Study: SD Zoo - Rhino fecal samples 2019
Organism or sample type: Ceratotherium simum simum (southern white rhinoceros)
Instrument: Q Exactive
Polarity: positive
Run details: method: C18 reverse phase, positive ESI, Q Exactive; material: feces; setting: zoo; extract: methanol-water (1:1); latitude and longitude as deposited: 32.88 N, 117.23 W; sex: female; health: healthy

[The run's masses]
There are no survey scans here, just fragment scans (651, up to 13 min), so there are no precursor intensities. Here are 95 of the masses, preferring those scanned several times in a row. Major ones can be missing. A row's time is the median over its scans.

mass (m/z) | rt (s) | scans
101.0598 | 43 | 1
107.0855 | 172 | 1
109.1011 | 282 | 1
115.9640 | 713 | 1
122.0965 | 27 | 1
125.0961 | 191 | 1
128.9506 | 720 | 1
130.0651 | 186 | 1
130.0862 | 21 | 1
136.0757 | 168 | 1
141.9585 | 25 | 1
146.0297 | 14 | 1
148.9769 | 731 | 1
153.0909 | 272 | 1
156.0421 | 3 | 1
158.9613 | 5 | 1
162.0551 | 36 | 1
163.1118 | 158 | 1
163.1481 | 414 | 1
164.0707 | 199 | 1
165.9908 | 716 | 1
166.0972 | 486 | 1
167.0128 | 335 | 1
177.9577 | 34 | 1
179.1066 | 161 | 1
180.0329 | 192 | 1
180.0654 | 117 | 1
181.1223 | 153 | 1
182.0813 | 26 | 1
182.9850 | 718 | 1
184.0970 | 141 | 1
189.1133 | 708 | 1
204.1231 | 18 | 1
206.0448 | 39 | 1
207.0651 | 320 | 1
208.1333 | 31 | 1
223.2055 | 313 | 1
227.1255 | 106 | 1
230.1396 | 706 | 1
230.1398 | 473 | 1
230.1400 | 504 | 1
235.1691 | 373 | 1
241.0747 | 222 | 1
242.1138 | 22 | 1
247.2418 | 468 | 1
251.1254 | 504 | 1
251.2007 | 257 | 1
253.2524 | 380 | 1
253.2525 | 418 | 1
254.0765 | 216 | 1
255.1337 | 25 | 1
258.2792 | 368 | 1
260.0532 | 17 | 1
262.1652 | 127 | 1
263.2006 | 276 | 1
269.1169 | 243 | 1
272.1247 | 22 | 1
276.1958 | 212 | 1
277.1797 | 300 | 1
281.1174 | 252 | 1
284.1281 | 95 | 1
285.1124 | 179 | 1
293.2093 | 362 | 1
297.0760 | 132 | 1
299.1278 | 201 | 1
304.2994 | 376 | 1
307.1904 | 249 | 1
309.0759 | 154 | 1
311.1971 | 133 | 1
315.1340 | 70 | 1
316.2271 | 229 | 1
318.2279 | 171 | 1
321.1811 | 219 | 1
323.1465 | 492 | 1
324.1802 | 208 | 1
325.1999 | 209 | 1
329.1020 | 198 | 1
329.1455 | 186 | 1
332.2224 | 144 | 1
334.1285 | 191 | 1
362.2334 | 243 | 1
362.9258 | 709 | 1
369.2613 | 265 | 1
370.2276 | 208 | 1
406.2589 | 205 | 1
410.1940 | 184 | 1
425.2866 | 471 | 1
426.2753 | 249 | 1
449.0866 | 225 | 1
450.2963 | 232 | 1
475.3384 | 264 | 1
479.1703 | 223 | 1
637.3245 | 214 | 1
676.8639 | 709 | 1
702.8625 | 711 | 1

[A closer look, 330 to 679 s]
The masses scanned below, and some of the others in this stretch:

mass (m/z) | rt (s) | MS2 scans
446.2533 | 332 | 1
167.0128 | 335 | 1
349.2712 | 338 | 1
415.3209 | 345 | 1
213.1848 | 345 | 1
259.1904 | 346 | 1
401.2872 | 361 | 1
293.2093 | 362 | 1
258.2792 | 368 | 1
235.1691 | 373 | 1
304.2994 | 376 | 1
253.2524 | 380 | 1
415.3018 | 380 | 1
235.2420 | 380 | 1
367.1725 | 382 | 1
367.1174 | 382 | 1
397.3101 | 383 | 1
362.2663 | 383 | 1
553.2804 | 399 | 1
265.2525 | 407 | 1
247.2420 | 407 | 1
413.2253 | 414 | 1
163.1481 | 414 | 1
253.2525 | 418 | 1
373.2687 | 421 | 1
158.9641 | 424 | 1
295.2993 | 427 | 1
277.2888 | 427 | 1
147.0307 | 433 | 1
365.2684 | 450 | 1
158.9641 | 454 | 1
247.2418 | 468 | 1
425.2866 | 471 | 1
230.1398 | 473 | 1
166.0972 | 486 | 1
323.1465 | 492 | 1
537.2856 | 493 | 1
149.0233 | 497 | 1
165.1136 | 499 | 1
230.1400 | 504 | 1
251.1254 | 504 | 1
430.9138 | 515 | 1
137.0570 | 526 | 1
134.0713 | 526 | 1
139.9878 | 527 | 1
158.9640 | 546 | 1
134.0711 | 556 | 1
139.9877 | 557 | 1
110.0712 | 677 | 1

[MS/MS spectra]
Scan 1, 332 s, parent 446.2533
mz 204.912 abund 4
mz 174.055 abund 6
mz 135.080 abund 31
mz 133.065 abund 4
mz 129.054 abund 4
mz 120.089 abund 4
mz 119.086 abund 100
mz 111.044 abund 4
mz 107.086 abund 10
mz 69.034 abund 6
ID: Likely formula C25H32O6 ([M+NH4]+, ion C25H36NO6+).
Assigned peaks: 69.034 C4H5O+ | 107.086 C8H11+ | 119.086 C9H11+ | 129.054 C6H9O3+ | 135.080 C9H11O+ | 174.055 C10H8NO2+
Structure candidates for C25H32O6 [M+NH4]+, most likely first: Cc1ccc(C2OC(C(O)CO)C3OC(c4ccc(C)c(C)c4)OC(C)C3O2)cc1C: 0.13 | Cc1ccc(C2OC3COC(c4ccc(C(C)C)cc4)OC3C(C(O)CO)O2)cc1C: 0.09 | Cc1ccc(C2OCC3OC(c4ccc(C(C)C)cc4)OC(C(O)CO)C3O2)cc1C: 0.05 | other: 0.73

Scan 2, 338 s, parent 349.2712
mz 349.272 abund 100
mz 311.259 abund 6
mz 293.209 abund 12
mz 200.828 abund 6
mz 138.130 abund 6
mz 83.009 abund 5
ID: Best ion formula, uncertain: C20H38NaO3+. Another ion of the same compound would help confirm this.
Assigned peaks: 83.009 C2H4NaO2+ | 293.209 C16H30NaO3+ (loss of C4H8) | 311.259 C19H35O3+ (loss of CH3Na) | 349.272 C20H38NaO3+ (precursor)

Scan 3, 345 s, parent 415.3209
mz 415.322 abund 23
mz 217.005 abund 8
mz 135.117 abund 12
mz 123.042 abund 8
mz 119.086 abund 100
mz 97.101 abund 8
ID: Ion formula C27H43O3+; adduct and structure open.
Assigned peaks: 97.101 C7H13+ | 119.086 C9H11+ | 135.117 C10H15+ | 415.322 C27H43O3+ (precursor)
Structure candidates for C27H42O3 [M+H]+, most likely first: Variecoacetal A, C=C(C)C1CCC2(C)CCC3(C)CC4C(C)CC5(OC)OC(OC)C(=CCC3C12)C45: 0.14 | CC(C)=CCCC(C)C1CCC2C1(C)CCCC21OC1C1OC12CCCCC21CO1: 0.05 | CC(CCC(O)(CO)C(C)C)C1CCC2C3CCC4(C=CC(=O)C=C4)C3CCC12C: 0.05 | CCCCCCCC(C)(C)c1cc(O)c2c(c1)OC1(OCC)CCC(=C(C)C)C2C1: 0.04 | other: 0.72

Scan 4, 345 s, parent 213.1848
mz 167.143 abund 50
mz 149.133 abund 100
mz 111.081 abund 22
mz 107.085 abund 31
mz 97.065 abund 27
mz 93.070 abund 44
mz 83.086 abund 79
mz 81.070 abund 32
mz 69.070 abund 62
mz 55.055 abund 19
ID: Ion formula C13H25O2+; adduct and structure open.
Assigned peaks: 55.055 C4H7+ | 69.070 C5H9+ | 81.070 C6H9+ | 83.086 C6H11+ | 93.070 C7H9+ | 97.065 C6H9O+ | 107.085 C8H11+ | 111.081 C7H11O+ | 149.133 C11H17+ | 167.143 C11H19O+ (loss of C2H6O)

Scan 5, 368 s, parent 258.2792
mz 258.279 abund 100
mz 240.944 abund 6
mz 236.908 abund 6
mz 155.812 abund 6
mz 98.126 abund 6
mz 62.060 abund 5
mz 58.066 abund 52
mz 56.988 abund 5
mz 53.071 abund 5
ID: Best ion formula, uncertain: C16H36NO+.
Assigned peaks: 58.066 C3H8N+ | 62.060 C2H8NO+ | 258.279 C16H36NO+ (precursor)

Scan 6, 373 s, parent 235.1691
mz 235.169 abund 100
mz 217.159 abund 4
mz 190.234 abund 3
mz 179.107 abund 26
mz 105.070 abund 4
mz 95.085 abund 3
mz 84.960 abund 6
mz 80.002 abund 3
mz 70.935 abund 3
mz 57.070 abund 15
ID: Ion formula C15H23O2+; adduct and structure open.
Assigned peaks: 57.070 C4H9+ | 95.085 C7H11+ | 105.070 C8H9+ | 179.107 C11H15O2+ (loss of C4H8) | 217.159 C15H21O+ (loss of H2O) | 235.169 C15H23O2+ (precursor)

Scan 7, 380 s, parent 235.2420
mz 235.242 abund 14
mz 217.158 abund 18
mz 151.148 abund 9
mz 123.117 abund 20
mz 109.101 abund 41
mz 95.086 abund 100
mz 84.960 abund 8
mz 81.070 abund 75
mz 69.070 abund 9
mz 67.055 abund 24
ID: Ion formula C17H31+; adduct and structure open.
Assigned peaks: 67.055 C5H7+ | 69.070 C5H9+ | 81.070 C6H9+ | 95.086 C7H11+ | 109.101 C8H13+ | 123.117 C9H15+ | 151.148 C11H19+ (loss of C6H12) | 235.242 C17H31+ (precursor)
Structure candidates, most likely first: heptadeca-8,10-dien-7-ol, CCCCCCC=CC=CC(O)CCCCCC as [M+H-H2O]+: 0.07 | heptadeca-9,11-dien-8-ol, CCCCCC=CC=CC(O)CCCCCCC as [M+H-H2O]+: 0.07 | heptadeca-7,9-dien-6-ol, CCCCCCCC=CC=CC(O)CCCCC as [M+H-H2O]+: 0.07 | 3Z,6Z,9Z-Heptadecatriene, CCC=CCC=CCC=CCCCCCCC as [M+H]+: 0.07 | other: 0.72

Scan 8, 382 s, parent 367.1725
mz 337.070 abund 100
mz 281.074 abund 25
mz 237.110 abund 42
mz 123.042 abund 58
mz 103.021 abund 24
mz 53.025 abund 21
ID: Best ion formula, uncertain: C17H28NaO7+. Another ion of the same compound would help confirm this.

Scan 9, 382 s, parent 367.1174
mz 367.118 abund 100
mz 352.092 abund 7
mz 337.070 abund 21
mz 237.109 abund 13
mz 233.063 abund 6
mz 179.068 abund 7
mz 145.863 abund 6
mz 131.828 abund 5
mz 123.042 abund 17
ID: Best ion formula, uncertain: C21H19O6+. This scan alone may not settle the call.

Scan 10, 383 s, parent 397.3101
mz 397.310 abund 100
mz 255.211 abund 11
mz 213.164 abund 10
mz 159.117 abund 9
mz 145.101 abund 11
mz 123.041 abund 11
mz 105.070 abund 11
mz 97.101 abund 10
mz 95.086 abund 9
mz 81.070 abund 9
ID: Best ion formula, uncertain: C27H41O2+.
Assigned peaks: 81.070 C6H9+ | 95.086 C7H11+ | 97.101 C7H13+ | 105.070 C8H9+ | 145.101 C11H13+ | 159.117 C12H15+ | 213.164 C16H21+ | 255.211 C19H27+ | 397.310 C27H41O2+ (precursor)
Structure candidates, most likely first: Calcitetrol, C=C1C(=CC=C2CCCC3(C)C2CCC3C(C)CCC(O)C(C)(C)O)CC(O)CC1O as [M+H-2H2O]+: 0.16 | C=C1CCC2(CC3C(CC4C5CC=C6CC(C)CCC6(C)C5CCC34C)O2)OC1 as [M+H]+: 0.07 | 16-Dehydroepicalcitriol, C=C1C(=CC=C2CCCC3(C)C(C(C)CCCC(C)(C)O)=CCC23)CC(O)CC1O as [M+H-H2O]+: 0.05 | other: 0.72

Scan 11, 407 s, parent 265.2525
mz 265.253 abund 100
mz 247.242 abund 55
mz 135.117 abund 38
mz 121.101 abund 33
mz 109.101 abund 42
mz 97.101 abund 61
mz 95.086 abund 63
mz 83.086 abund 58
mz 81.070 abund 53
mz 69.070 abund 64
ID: FA 18:1, C18H34O2, [M+H-H2O]+ (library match). Class: fatty acid.
Assigned peaks: 69.070 C5H9+ | 81.070 C6H9+ | 83.086 C6H11+ | 95.086 C7H11+ | 97.101 C7H13+ | 109.101 C8H13+ | 121.101 C9H13+ | 135.117 C10H15+ | 247.242 C18H31+ (loss of H2O) | 265.253 C18H33O+ (precursor)

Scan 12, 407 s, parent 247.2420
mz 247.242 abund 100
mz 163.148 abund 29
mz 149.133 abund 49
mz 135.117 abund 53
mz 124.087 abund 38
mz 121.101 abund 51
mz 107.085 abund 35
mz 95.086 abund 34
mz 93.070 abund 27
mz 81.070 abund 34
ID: Appears at about the same time as scan 11, and the two masses fit one molecule, C18H34O2, as [M+H-H2O]+ there and [M+H-2H2O]+ here. That would make the ion C18H31+.
Assigned peaks: 81.070 C6H9+ | 93.070 C7H9+ | 95.086 C7H11+ | 107.085 C8H11+ | 121.101 C9H13+ | 135.117 C10H15+ | 149.133 C11H17+ (loss of C7H14) | 163.148 C12H19+ (loss of C6H12) | 247.242 C18H31+ (precursor)

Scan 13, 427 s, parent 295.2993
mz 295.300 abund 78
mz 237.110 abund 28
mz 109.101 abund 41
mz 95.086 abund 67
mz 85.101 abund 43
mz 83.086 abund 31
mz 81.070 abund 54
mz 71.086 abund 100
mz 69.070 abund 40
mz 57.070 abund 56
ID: Ion formula C20H39O+; adduct and structure open.
Assigned peaks: 57.070 C4H9+ | 69.070 C5H9+ | 71.086 C5H11+ | 81.070 C6H9+ | 83.086 C6H11+ | 85.101 C6H13+ | 95.086 C7H11+ | 109.101 C8H13+ | 295.300 C20H39O+ (precursor)

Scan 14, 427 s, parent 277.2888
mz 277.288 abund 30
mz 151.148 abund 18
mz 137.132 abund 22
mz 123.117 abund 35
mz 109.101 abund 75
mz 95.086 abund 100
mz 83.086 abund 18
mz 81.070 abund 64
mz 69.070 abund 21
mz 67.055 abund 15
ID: Ion formula C20H37+; adduct and structure open.
Assigned peaks: 67.055 C5H7+ | 69.070 C5H9+ | 81.070 C6H9+ | 83.086 C6H11+ | 95.086 C7H11+ | 109.101 C8H13+ | 123.117 C9H15+ | 137.132 C10H17+ | 151.148 C11H19+ | 277.288 C20H37+ (precursor)
Structure candidates for C20H38O [M+H-H2O]+, most likely first: 3,11,15-trimethyl-7-methylidenehexadec-2-en-1-ol, C=C(CCCC(C)=CCO)CCCC(C)CCCC(C)C: 0.07 | 3,7,11,15-tetramethylhexadec-1-yn-3-ol, C#CC(C)(O)CCCC(C)CCCC(C)CCCC(C)C: 0.04 | 2,6,11,15-tetramethylhexadeca-2,6-dien-8-ol, CC(C)=CCCC(C)=CC(O)CCC(C)CCCC(C)C: 0.04 | other: 0.85

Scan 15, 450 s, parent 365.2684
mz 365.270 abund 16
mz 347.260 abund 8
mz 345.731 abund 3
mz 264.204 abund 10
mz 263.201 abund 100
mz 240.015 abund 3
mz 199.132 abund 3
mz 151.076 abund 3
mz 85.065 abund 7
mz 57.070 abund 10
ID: Ion formula C22H37O4+; adduct and structure open.
Assigned peaks: 57.070 C4H9+ | 85.065 C5H9O+ | 263.201 C17H27O2+ | 365.270 C22H37O4+ (precursor)

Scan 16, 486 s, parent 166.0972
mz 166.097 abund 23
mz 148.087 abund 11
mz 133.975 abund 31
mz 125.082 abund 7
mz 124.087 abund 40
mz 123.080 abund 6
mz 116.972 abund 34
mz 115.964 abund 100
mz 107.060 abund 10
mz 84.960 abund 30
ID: Ion formula C8H12N3O+; adduct and structure open. This scan alone may not settle the call. Some main peaks are unassigned, so the spectrum may be mixed.

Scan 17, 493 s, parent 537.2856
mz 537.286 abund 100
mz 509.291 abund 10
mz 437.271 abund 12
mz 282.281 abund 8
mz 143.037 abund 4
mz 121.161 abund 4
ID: Best ion formula, uncertain: C33H37N4O3+.
Assigned peaks: 143.037 C9H5NO+• | 437.271 C29H33N4+ | 509.291 C32H37N4O2+ (loss of CO) | 537.286 C33H37N4O3+ (precursor)

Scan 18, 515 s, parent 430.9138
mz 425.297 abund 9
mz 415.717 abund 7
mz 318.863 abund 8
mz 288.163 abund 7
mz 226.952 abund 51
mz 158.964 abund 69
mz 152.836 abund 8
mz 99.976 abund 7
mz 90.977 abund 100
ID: Reads as salt cluster ion.

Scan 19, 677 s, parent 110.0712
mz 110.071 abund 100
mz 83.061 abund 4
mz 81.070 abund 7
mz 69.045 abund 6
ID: Ion formula C5H8N3+; adduct and structure open.
Assigned peaks: 69.045 C3H5N2+ (loss of C2H3N) | 83.061 C4H7N2+ (loss of HCN) | 110.071 C5H8N3+ (precursor)

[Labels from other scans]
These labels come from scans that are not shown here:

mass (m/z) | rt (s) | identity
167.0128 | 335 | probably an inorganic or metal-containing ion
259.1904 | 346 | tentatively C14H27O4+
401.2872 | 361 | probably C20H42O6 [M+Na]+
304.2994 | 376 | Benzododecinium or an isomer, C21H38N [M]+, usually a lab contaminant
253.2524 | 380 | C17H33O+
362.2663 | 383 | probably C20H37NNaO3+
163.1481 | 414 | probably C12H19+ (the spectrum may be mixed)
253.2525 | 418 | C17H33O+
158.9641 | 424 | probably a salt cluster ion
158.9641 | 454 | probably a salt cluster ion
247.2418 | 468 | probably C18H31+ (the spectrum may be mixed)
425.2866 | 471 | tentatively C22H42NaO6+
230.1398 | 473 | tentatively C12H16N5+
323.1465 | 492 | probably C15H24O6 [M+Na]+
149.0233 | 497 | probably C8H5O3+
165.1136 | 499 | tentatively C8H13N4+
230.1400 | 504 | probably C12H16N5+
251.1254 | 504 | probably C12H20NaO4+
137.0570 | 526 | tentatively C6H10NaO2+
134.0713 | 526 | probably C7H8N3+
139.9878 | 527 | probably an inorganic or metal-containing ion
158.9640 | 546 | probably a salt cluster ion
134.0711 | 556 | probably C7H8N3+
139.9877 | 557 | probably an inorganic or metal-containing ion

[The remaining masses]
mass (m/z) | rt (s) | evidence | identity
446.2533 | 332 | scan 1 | probably C25H32O6 [M+NH4]+
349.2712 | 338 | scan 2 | tentatively C20H38NaO3+
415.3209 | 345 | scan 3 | C27H43O3+
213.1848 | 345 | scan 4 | C13H25O2+
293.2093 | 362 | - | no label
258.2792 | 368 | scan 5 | tentatively C16H36NO+
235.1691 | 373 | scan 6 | C15H23O2+
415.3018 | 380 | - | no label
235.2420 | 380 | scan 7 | C17H31+
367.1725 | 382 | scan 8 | tentatively C17H28NaO7+
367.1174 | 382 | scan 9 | tentatively C21H19O6+
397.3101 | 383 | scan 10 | tentatively C27H41O2+
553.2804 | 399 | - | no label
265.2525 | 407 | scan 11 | putatively FA 18:1, C18H34O2 [M+H-H2O]+
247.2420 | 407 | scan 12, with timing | probably [M+H-2H2O]+ of the molecule that gives 265.2525 (putatively FA 18:1)
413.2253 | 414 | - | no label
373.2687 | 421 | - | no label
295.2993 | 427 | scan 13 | C20H39O+
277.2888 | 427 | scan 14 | C20H37+
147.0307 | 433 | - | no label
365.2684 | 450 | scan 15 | C22H37O4+
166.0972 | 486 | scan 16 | probably C8H12N3O+ (the spectrum may be mixed)
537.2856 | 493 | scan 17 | tentatively C33H37N4O3+
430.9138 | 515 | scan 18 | probably a salt cluster ion
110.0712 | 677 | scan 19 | C5H8N3+

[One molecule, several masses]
- At 407 s, 2 masses probably come from one molecule, putatively FA 18:1 (C18H34O2): 265.2525 [M+H-H2O]+ and 247.2420 [M+H-2H2O]+.